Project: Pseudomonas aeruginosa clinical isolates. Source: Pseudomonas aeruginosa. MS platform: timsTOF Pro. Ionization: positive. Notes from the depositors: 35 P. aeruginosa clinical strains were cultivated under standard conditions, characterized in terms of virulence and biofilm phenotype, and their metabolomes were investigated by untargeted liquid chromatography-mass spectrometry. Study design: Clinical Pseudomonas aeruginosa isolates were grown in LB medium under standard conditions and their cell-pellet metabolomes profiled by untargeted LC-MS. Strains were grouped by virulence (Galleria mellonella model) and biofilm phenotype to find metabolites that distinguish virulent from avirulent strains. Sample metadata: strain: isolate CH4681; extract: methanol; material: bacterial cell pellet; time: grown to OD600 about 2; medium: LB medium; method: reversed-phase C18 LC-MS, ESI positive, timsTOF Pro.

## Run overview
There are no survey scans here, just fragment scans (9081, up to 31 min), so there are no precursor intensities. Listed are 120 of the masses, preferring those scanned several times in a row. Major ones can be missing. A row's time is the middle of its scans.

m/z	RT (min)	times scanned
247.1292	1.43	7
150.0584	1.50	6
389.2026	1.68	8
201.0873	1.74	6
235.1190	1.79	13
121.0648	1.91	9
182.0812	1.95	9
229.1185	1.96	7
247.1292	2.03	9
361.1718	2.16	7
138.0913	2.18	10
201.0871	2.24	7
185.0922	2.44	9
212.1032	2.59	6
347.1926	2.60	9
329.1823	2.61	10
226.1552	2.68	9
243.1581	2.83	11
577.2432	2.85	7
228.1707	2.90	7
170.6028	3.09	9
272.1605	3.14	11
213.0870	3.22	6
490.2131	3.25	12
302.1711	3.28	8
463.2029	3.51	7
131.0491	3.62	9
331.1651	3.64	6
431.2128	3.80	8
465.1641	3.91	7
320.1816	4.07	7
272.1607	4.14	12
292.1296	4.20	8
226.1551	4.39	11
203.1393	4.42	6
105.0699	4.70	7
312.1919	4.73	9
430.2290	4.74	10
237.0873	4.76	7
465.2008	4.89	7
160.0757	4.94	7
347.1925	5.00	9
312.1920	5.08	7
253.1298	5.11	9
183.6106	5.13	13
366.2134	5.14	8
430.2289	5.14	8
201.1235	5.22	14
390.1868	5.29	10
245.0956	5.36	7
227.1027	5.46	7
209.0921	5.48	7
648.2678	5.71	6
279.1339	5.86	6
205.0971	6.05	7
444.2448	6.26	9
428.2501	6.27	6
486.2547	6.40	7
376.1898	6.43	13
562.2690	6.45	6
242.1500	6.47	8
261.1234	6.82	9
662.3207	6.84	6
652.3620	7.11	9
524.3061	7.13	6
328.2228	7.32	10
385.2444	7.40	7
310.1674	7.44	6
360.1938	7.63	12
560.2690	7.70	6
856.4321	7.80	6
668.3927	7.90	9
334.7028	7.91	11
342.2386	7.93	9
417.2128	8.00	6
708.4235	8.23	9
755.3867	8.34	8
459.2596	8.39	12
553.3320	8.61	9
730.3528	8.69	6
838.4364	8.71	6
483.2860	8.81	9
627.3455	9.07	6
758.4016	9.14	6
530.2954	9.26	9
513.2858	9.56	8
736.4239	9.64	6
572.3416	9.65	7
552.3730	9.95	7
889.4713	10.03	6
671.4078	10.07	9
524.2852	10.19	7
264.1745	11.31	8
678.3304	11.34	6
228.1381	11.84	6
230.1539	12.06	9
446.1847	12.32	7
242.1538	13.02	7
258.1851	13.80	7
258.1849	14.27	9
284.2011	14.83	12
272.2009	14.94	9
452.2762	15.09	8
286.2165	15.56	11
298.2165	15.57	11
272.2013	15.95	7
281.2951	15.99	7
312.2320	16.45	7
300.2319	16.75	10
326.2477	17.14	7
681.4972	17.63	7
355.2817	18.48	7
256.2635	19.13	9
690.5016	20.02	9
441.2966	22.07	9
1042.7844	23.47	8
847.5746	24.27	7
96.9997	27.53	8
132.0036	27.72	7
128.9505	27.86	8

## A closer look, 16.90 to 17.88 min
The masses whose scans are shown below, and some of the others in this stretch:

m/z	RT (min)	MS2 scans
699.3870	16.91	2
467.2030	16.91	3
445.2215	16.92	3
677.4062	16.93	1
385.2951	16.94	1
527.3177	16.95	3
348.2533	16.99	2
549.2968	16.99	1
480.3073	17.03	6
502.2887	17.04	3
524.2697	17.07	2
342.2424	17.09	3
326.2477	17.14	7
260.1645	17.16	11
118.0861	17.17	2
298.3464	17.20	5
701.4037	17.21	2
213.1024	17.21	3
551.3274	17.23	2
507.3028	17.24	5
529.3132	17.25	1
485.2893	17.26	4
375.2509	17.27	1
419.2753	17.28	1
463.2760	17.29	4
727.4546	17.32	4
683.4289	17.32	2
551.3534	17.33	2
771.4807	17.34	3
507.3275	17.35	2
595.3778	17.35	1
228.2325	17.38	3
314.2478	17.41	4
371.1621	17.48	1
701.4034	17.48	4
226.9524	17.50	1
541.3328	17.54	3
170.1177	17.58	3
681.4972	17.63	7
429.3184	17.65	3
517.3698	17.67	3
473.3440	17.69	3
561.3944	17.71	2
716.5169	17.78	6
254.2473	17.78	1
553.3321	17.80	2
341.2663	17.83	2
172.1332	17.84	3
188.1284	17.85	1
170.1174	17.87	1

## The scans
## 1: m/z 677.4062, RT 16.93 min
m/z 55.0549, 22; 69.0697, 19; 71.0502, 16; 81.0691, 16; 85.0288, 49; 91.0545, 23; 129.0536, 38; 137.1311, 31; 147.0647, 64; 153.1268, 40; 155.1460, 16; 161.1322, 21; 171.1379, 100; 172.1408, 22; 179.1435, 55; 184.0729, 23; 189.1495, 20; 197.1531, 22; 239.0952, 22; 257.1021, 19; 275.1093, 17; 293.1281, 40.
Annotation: Low-mass fragments fit 171.1379 C10H19O2+, 161.1322 C12H17+, 91.0545 C7H7+, 85.0288 C4H5O2+, 69.0697 C5H9+. Formula: undetermined. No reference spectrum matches.

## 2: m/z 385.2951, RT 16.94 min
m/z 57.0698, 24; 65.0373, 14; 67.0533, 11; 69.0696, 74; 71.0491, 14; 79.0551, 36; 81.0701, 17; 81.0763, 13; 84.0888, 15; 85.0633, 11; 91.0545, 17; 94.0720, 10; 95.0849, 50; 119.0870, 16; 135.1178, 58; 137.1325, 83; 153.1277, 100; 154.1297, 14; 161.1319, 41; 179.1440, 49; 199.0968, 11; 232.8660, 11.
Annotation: Tentative composition C22H41O5+. (p = 0.72).
Peak assignments:
57.0698: C4H9+
67.0533: C5H7+
69.0696: C5H9+
71.0491: C4H7O+
79.0551: C6H7+
81.0701: C6H9+
91.0545: C7H7+
95.0849: C7H11+
137.1325: C10H17+
153.1277: C10H17O+
161.1319: C12H17+
179.1440: C12H19O+
199.0968: C10H15O4+

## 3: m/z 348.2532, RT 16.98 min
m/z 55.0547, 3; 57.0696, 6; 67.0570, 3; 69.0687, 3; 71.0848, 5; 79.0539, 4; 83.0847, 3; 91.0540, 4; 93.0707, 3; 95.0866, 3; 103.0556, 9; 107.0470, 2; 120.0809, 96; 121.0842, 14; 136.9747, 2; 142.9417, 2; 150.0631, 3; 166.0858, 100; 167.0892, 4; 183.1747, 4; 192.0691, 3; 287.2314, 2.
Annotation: Putatively N-Dodecanoylphenylalanine (C21H33NO3, [M+H]+): CCCCCCCCCCCC(=O)NC(Cc1ccccc1)C(=O)O Chain isomers are possible.
Peak assignments:
57.0696: C4H9+
71.0848: C5H11+
83.0847: C6H11+
120.0809: C8H10N+
166.0858: C9H12NO2+
183.1747: C12H23O+

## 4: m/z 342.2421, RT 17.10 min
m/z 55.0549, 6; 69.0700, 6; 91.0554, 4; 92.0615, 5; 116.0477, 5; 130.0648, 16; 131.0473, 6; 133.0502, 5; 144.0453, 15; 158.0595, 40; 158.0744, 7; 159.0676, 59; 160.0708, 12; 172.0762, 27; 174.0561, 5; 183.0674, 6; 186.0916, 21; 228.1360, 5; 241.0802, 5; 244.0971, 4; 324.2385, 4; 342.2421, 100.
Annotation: Likely formula C22H31NO2 ([M+H]+, ion C22H32NO2+). (p = 0.90).
Peak assignments:
55.0549: C4H7+
69.0700: C5H9+
130.0648: C9H8N+
144.0453: C9H6NO+
158.0595: C10H8NO+
159.0676: C10H9NO+•
172.0762: C11H10NO+
183.0674: C12H9NO+•
186.0916: C12H12NO+
342.2421: C22H32NO2+ (precursor)

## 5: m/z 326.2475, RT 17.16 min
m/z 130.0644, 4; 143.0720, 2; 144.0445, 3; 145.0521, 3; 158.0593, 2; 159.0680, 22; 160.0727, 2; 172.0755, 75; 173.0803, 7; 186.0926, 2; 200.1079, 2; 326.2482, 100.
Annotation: Likely formula C22H31NO ([M+H]+, ion C22H32NO+). (p = 0.95).
Peak assignments:
130.0644: C9H8N+
159.0680: C10H9NO+•
172.0755: C11H10NO+
326.2482: C22H32NO+ (precursor)

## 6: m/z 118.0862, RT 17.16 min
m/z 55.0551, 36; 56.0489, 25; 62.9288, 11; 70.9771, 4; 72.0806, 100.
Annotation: Ion formula C5H12NO2+; adduct and structure open. (p = 1.00). Likely class: Carboxylic acids and derivatives.
Peak assignments:
55.0551: C4H7+
56.0489: C3H6N+
72.0806: C4H10N+

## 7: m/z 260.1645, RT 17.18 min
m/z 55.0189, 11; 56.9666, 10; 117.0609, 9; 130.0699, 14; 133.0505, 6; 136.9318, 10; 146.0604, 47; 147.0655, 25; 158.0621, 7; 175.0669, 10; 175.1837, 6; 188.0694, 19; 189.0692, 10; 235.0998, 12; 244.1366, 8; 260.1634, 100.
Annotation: [M+H]+ of C16H21NO2; a weak lead is 2-heptyl-3-hydroxy-4(1H)-Quinolone, CCCCCCCc1nc2ccccc2c(O)c1O or something close to it.

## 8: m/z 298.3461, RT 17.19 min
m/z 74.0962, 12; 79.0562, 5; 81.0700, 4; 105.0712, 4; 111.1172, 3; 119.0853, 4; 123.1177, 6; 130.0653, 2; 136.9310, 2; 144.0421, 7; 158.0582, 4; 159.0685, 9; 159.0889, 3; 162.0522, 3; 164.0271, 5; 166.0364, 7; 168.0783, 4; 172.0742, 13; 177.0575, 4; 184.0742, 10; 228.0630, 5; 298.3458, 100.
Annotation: Low-mass fragments fit 81.0700 C6H9+, 74.0962 C4H12N+. Formula: undetermined. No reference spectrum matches.

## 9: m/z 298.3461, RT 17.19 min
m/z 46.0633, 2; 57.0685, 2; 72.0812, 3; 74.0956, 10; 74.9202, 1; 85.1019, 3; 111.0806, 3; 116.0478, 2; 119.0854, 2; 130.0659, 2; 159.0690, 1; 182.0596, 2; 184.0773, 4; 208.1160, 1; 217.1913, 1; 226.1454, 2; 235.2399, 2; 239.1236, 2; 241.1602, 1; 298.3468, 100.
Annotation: Ion formula C20H44N+; adduct and structure open.

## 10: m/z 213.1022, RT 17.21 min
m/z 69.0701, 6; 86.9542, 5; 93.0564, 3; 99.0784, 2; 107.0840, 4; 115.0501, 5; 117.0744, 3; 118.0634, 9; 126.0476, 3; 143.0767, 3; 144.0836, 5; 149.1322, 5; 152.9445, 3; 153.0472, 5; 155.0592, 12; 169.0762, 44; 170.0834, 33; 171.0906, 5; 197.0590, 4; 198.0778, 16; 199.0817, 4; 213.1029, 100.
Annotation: [M+H]+ of C13H12N2O; a weak lead is Harmine, COc1ccc2c(c1)[nH]c1c(C)nccc12 or something close to it. A better scan would help confirm this. (p = 0.55).
Structure candidates for C13H12N2O [M+H]+, most likely first:
Harmine, COc1ccc2c(c1)[nH]c1c(C)nccc12 0.35
6-Methoxyharman, COc1ccc2[nH]c3c(C)nccc3c2c1 0.15
7-methoxy-1-methyl-2H-pyrido[3,4-b]indole, COc1ccc2c3cc[nH]c(C)c-3nc2c1 0.11
7-methoxy-1-methyl-5H-pyrido[4,3-b]indole, COc1ccc2c(c1)[nH]c1ccnc(C)c12 0.03
other 0.36
Peak assignments:
69.0701: C5H9+
169.0762: C11H9N2+
170.0834: C11H10N2+•
198.0778: C12H10N2O+•
213.1029: C13H13N2O+ (precursor)

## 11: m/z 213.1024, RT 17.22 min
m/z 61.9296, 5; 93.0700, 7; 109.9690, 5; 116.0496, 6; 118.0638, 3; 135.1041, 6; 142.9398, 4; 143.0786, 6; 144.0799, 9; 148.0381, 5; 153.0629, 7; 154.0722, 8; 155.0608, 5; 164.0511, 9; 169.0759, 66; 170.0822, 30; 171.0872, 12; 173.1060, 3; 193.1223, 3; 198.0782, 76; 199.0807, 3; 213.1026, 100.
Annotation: Likely Harmine, COc1ccc2c(c1)[nH]c1c(C)nccc12 (C13H12N2O, [M+H]+). A better scan would help confirm this. (p = 0.70).
Structure candidates for C13H12N2O [M+H]+, most likely first:
Harmine, COc1ccc2c(c1)[nH]c1c(C)nccc12 0.70
4-Methoxy-1-methyl-9h-pyrido[3,4-b]indole, COc1cnc(C)c2[nH]c3ccccc3c12 0.06
other 0.24
Peak assignments:
93.0700: C7H9+
116.0496: C8H6N+
144.0799: C10H10N+
155.0608: C10H7N2+
169.0759: C11H9N2+
198.0782: C12H10N2O+•
213.1026: C13H13N2O+ (precursor)

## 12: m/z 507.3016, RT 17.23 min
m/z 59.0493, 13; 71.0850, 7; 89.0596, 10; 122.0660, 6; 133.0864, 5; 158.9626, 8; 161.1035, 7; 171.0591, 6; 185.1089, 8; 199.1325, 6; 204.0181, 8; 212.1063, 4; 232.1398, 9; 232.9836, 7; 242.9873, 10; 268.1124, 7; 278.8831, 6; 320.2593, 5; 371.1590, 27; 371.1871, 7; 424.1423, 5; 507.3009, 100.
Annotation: Low-mass fragments fit 133.0864 C6H13O3+, 89.0596 C4H9O2+, 71.0850 C5H11+, 59.0493 C3H7O+. Formula: undetermined. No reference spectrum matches.

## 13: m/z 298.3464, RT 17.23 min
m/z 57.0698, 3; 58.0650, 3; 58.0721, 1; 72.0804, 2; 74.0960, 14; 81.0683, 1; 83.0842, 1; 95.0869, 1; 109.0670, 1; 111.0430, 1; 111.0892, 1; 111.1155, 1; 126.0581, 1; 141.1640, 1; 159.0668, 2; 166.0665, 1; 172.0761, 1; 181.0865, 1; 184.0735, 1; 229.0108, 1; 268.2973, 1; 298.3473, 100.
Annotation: Ion formula C20H44N+; adduct and structure open. A better scan would help confirm this. (p = 0.98).
Peak assignments:
57.0698: C4H9+
58.0650: C3H8N+
72.0804: C4H10N+
74.0960: C4H12N+
141.1640: C10H21+
298.3473: C20H44N+ (precursor)

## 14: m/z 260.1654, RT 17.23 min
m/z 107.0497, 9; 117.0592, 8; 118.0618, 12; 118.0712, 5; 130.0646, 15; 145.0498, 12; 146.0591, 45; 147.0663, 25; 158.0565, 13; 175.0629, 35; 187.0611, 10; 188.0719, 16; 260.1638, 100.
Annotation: [M+H]+ of C16H21NO2; a weak lead is 2-heptyl-3-hydroxy-4(1H)-Quinolone, CCCCCCCc1nc2ccccc2c(O)c1O or something close to it. A better scan would help confirm this. (p = 0.68).
Structure candidates for C16H21NO2 [M+H]+, most likely first:
2-heptyl-3-hydroxy-4(1H)-Quinolone, CCCCCCCc1nc2ccccc2c(O)c1O 0.35
other 0.65
Peak assignments:
107.0497: C7H7O+
130.0646: C9H8N+
146.0591: C9H8NO+
175.0629: C10H9NO2+•
260.1638: C16H22NO2+ (precursor)

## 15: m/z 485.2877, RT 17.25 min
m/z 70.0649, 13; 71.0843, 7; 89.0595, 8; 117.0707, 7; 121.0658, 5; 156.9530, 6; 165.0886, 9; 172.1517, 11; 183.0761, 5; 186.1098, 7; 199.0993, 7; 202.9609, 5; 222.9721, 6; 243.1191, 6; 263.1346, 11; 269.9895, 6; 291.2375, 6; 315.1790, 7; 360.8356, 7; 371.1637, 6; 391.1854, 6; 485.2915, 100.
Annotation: Low-mass fragments fit 89.0595 C4H9O2+, 70.0649 C4H8N+. Formula: undetermined. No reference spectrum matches.

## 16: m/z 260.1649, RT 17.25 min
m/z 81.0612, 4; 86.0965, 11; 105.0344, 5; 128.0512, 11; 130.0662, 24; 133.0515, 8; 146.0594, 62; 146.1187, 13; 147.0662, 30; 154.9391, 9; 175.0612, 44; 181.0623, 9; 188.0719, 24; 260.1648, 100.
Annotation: Ion formula C16H22NO2+; adduct and structure open. A better scan would help confirm this.

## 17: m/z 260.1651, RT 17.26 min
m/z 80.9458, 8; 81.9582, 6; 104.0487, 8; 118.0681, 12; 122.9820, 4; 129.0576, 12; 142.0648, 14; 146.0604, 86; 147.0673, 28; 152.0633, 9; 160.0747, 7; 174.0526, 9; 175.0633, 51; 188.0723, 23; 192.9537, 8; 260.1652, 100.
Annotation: [M+H]+ of C16H21NO2; best candidate, uncertain: 2-heptyl-3-hydroxy-4(1H)-Quinolone, CCCCCCCc1nc2ccccc2c(O)c1O. (p = 0.69).
Structure candidates for C16H21NO2 [M+H]+, most likely first:
2-heptyl-3-hydroxy-4(1H)-Quinolone, CCCCCCCc1nc2ccccc2c(O)c1O 0.69
other 0.31
Peak assignments:
104.0487: C7H6N+
129.0576: C9H7N+•
142.0648: C10H8N+
146.0604: C9H8NO+
147.0673: C9H9NO+•
160.0747: C10H10NO+
175.0633: C10H9NO2+•
260.1652: C16H22NO2+ (precursor)

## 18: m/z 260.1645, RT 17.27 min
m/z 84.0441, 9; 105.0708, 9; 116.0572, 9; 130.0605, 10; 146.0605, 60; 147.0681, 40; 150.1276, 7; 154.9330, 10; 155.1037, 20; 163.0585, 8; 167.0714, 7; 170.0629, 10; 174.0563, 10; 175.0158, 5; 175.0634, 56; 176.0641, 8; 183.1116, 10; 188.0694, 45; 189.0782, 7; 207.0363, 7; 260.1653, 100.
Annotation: Likely 2-heptyl-3-hydroxy-4(1H)-Quinolone, CCCCCCCc1nc2ccccc2c(O)c1O (C16H21NO2, [M+H]+). (p = 0.75). Likely class: Quinolines and derivatives. A better scan would help confirm this.
Structure candidates for C16H21NO2 [M+H]+, most likely first:
2-heptyl-3-hydroxy-4(1H)-Quinolone, CCCCCCCc1nc2ccccc2c(O)c1O 0.75
other 0.25
Peak assignments:
84.0441: C4H6NO+
105.0708: C8H9+
146.0605: C9H8NO+
147.0681: C9H9NO+•
150.1276: C10H16N+
175.0634: C10H9NO2+•
189.0782: C11H11NO2+•
260.1653: C16H22NO2+ (precursor)

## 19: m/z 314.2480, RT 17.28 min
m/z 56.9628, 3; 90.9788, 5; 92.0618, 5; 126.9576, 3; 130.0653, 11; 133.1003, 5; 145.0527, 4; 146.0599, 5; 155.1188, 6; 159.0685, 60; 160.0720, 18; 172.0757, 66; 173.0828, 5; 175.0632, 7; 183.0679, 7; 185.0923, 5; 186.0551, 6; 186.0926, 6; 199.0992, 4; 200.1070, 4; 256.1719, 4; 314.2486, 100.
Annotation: Tentative composition C21H32NO+. (p = 0.65).
Structure candidates for C21H31NO [M+H]+, most likely first:
2-Dodecyl-1H-quinolin-4-one, CCCCCCCCCCCCc1cc(=O)c2ccccc2[nH]1 0.40
2-dodecylquinolin-8-ol, CCCCCCCCCCCCc1ccc2cccc(O)c2n1 0.04
other 0.56
Peak assignments:
130.0653: C9H8N+
133.1003: C10H13+
146.0599: C9H8NO+
159.0685: C10H9NO+•
172.0757: C11H10NO+
200.1070: C13H14NO+
314.2486: C21H32NO+ (precursor)

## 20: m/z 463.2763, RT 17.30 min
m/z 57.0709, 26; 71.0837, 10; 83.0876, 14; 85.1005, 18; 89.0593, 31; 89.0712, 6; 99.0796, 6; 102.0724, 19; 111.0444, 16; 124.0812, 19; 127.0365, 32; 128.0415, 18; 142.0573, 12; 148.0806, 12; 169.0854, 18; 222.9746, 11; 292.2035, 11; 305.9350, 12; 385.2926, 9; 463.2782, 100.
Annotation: Low-mass fragments fit 111.0444 C6H7O2+, 89.0712 C3H9N2O+, 89.0593 C4H9O2+. Formula: undetermined. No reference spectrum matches.

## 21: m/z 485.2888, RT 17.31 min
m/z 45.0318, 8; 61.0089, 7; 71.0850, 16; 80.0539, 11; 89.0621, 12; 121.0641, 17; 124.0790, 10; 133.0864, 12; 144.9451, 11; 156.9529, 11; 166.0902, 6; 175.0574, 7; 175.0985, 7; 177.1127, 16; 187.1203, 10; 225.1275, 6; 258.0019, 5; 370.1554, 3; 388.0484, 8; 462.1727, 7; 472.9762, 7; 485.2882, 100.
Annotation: Low-mass fragments fit 133.0864 C6H13O3+, 71.0850 C5H11+. Formula: undetermined. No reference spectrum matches.

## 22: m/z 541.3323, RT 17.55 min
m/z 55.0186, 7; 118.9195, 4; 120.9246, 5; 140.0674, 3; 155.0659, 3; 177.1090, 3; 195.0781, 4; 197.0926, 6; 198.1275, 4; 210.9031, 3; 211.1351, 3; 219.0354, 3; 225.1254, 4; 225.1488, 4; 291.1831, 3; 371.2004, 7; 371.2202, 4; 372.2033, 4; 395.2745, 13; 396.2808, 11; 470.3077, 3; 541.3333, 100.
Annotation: Tentative composition C27H50NaO9+. A better scan would help confirm this.

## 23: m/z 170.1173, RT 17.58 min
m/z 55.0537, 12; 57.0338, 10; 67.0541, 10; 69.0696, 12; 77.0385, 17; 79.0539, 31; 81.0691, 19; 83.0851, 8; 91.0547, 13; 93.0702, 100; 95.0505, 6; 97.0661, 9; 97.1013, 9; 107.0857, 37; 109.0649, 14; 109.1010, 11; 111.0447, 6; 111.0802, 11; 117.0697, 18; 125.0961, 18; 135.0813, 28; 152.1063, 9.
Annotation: Ion formula C9H16NO2+; adduct and structure open. (p = 1.00).
Peak assignments:
55.0537: C4H7+
57.0338: C3H5O+
67.0541: C5H7+
69.0696: C5H9+
77.0385: C6H5+
79.0539: C6H7+
81.0691: C6H9+
83.0851: C6H11+
91.0547: C7H7+
93.0702: C7H9+
97.1013: C7H13+
107.0857: C8H11+
109.0649: C7H9O+
109.1010: C8H13+
111.0447: C6H7O2+
111.0802: C7H11O+
117.0697: C9H9+
125.0961: C8H13O+
135.0813: C9H11O+
152.1063: C9H14NO+

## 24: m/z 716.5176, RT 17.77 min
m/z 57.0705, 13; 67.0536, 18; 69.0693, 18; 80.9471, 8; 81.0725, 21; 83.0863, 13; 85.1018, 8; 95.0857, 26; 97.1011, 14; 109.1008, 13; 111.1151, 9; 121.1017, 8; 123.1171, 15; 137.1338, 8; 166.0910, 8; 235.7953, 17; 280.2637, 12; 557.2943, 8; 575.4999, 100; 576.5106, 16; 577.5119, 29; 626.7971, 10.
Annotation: Mass differences fit C2H8NO4P to 575.4999. Low-mass fragments fit 123.1171 C9H15+, 109.1008 C8H13+, 97.1011 C7H13+, 95.0857 C7H11+. Formula: undetermined. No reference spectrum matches.

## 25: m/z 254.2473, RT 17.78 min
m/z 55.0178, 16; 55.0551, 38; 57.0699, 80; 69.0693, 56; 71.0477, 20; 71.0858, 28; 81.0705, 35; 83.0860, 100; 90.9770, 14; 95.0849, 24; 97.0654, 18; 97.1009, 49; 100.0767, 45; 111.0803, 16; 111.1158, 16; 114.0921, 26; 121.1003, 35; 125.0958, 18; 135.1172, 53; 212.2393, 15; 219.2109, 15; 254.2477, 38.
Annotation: Likely formula C16H31NO ([M+H]+, ion C16H32NO+). (p = 0.71).
Peak assignments:
55.0178: C3H3O+
55.0551: C4H7+
57.0699: C4H9+
69.0693: C5H9+
71.0858: C5H11+
81.0705: C6H9+
83.0860: C6H11+
95.0849: C7H11+
97.0654: C6H9O+
97.1009: C7H13+
111.0803: C7H11O+
111.1158: C8H15+
114.0921: C6H12NO+
121.1003: C9H13+
125.0958: C8H13O+
135.1172: C10H15+
219.2109: C16H27+
254.2477: C16H32NO+ (precursor)

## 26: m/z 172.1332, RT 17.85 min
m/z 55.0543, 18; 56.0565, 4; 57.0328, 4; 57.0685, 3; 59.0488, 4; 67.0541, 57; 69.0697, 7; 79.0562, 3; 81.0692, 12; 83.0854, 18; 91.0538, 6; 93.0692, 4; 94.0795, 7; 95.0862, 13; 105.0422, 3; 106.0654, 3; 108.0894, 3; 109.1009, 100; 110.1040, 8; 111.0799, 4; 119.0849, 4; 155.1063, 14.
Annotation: Ion formula C9H18NO2+; adduct and structure open. (p = 1.00).
Peak assignments:
55.0543: C4H7+
59.0488: C3H7O+
67.0541: C5H7+
69.0697: C5H9+
81.0692: C6H9+
83.0854: C6H11+
91.0538: C7H7+
93.0692: C7H9+
95.0862: C7H11+
109.1009: C8H13+
155.1063: C9H15O2+

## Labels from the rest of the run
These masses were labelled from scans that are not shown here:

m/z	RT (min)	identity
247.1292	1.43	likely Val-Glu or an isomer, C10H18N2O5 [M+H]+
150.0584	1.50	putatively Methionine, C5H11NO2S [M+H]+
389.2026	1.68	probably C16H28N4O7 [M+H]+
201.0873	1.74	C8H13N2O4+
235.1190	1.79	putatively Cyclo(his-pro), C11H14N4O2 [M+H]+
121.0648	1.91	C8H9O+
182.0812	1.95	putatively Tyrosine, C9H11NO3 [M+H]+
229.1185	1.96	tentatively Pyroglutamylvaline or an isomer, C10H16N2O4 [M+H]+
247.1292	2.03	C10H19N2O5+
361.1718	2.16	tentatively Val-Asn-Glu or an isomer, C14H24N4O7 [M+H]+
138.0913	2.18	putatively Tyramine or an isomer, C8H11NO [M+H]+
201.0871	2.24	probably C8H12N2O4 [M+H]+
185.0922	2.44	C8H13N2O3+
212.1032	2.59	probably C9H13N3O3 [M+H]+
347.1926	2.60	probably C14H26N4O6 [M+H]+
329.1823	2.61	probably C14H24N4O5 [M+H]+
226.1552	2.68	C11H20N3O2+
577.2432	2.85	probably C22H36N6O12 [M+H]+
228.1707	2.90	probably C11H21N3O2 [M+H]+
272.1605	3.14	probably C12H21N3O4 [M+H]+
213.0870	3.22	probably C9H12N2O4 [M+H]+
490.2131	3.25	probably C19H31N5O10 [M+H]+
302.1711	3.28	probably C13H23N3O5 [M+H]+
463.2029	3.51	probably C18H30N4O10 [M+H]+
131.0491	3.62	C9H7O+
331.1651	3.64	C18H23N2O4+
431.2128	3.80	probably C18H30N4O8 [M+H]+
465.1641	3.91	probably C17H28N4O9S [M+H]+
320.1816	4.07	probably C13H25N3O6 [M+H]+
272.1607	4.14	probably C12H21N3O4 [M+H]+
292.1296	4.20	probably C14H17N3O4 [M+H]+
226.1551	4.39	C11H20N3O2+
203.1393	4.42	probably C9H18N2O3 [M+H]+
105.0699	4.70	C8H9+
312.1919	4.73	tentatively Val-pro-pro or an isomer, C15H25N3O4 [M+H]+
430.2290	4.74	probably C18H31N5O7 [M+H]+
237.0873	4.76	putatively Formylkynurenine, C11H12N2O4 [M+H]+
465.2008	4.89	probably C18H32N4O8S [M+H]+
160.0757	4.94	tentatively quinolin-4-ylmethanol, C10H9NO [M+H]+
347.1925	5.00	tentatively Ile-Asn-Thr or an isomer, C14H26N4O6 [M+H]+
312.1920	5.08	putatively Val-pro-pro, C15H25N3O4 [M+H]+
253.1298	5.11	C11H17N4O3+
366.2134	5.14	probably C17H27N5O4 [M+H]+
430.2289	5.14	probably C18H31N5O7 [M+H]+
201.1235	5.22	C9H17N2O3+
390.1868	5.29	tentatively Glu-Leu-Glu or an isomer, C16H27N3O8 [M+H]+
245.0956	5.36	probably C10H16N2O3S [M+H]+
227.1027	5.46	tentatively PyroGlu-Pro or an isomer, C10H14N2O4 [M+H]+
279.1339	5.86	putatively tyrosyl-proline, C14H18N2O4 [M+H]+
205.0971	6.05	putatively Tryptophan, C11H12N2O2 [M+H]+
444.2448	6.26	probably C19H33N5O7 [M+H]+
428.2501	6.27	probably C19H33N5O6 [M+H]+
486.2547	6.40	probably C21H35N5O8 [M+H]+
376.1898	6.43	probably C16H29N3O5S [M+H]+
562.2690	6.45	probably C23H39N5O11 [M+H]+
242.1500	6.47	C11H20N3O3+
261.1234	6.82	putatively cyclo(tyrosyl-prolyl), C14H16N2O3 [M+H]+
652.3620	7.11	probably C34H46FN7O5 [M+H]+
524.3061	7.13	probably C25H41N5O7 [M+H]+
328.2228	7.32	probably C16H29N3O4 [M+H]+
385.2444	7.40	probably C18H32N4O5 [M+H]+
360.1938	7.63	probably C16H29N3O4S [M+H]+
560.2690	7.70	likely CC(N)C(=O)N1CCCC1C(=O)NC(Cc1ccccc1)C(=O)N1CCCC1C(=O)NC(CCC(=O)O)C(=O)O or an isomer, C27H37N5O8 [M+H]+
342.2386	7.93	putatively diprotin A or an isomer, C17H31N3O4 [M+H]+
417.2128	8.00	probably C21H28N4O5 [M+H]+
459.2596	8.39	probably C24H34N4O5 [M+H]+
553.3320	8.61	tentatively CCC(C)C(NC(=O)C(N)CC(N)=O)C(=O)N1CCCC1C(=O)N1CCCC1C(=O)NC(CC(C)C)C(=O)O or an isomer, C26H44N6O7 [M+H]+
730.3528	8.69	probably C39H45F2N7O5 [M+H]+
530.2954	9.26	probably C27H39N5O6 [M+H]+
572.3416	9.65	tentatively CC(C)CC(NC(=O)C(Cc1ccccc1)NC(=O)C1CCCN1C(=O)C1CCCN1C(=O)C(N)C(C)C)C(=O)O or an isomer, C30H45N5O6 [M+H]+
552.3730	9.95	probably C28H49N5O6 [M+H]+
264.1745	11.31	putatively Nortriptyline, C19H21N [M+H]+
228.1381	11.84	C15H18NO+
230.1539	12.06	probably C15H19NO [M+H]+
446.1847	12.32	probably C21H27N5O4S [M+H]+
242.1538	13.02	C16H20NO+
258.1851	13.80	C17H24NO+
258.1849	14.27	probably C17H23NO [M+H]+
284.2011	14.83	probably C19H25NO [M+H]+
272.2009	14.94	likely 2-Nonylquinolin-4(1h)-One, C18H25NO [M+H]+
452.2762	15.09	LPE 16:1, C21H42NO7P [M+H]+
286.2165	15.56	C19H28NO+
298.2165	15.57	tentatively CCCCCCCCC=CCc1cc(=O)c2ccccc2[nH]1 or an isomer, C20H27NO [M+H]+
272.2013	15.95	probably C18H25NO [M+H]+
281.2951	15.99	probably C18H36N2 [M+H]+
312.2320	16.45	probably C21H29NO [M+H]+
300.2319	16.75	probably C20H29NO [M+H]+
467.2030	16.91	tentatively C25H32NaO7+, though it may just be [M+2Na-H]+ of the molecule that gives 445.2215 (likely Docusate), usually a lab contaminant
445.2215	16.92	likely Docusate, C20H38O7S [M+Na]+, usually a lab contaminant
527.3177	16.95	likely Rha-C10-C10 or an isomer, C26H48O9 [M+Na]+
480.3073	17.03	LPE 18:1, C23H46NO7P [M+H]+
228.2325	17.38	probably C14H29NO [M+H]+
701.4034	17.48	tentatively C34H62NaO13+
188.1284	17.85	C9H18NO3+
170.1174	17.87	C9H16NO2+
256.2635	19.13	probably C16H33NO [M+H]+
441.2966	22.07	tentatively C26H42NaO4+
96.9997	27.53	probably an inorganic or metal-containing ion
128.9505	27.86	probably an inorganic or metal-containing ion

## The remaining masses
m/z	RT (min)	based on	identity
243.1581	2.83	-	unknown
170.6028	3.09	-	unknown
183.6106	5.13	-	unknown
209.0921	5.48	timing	probably [M+H-H2O]+ of the molecule that gives 227.1027 (tentatively PyroGlu-Pro or an isomer)
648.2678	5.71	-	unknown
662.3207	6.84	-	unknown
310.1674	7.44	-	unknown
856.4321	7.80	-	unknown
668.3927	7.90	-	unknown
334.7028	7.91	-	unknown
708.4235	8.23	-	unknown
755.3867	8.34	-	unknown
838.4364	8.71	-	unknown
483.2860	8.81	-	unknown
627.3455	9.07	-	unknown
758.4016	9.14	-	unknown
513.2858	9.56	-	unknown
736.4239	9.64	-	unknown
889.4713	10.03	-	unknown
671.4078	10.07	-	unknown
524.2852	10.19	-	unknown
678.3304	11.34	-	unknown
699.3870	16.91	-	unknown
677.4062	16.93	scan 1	unknown
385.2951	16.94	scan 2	tentatively C22H41O5+
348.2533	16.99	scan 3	putatively N-Dodecanoylphenylalanine or an isomer, C21H33NO3 [M+H]+
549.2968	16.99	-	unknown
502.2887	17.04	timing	probably [M+Na]+ of the molecule that gives 480.3073 (LPE 18:1)
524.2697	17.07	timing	probably [M+2Na-H]+ of the molecule that gives 480.3073 (LPE 18:1)
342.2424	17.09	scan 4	probably C22H31NO2 [M+H]+
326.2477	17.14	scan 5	probably C22H31NO [M+H]+
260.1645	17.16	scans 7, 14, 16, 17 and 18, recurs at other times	likely 2-heptyl-3-hydroxy-4(1H)-Quinolone, C16H21NO2 [M+H]+ (perhaps background, or a peak's tail)
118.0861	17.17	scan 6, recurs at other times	C5H12NO2+ (perhaps background, or a peak's tail)
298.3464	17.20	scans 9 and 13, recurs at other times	probably C20H44N+ (perhaps background, or a peak's tail)
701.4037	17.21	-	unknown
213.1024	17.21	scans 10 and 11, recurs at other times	likely Harmine, C13H12N2O [M+H]+ (perhaps background, or a peak's tail)
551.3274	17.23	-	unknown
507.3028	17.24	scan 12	unknown
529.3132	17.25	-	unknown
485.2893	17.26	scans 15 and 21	unknown
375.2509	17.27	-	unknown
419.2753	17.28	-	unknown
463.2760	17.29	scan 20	unknown
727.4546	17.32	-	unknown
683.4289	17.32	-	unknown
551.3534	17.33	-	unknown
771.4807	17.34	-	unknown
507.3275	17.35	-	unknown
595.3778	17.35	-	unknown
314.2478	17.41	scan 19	tentatively C21H32NO+
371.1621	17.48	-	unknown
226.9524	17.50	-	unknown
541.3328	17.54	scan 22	tentatively C27H50NaO9+
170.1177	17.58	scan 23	C9H16NO2+
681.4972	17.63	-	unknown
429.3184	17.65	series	likely a PEG-type polymer or detergent, one of a series 44.026 Da apart in neutral mass
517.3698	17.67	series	likely a PEG-type polymer or detergent, one of a series 44.026 Da apart in neutral mass
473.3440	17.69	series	likely a PEG-type polymer or detergent, one of a series 44.026 Da apart in neutral mass
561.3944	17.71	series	likely a PEG-type polymer or detergent, one of a series 44.026 Da apart in neutral mass
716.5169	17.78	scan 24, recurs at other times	unknown (perhaps background, or a peak's tail)
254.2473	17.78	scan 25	probably C16H31NO [M+H]+
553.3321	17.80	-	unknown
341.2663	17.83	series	likely a PEG-type polymer or detergent, one of a series 44.026 Da apart in neutral mass
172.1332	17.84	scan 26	C9H18NO2+
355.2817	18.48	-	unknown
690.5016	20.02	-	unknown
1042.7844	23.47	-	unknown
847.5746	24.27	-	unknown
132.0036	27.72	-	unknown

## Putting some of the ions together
- At 5.46 min, 2 masses probably come from one molecule, tentatively PyroGlu-Pro or an isomer (C10H14N2O4): 227.1027 [M+H]+ and 209.0921 [M+H-H2O]+.
- At 17.03 min, 3 masses probably come from one molecule, LPE 18:1 (C23H46NO7P): 480.3073 [M+H]+, 502.2887 [M+Na]+ and 524.2697 [M+2Na-H]+.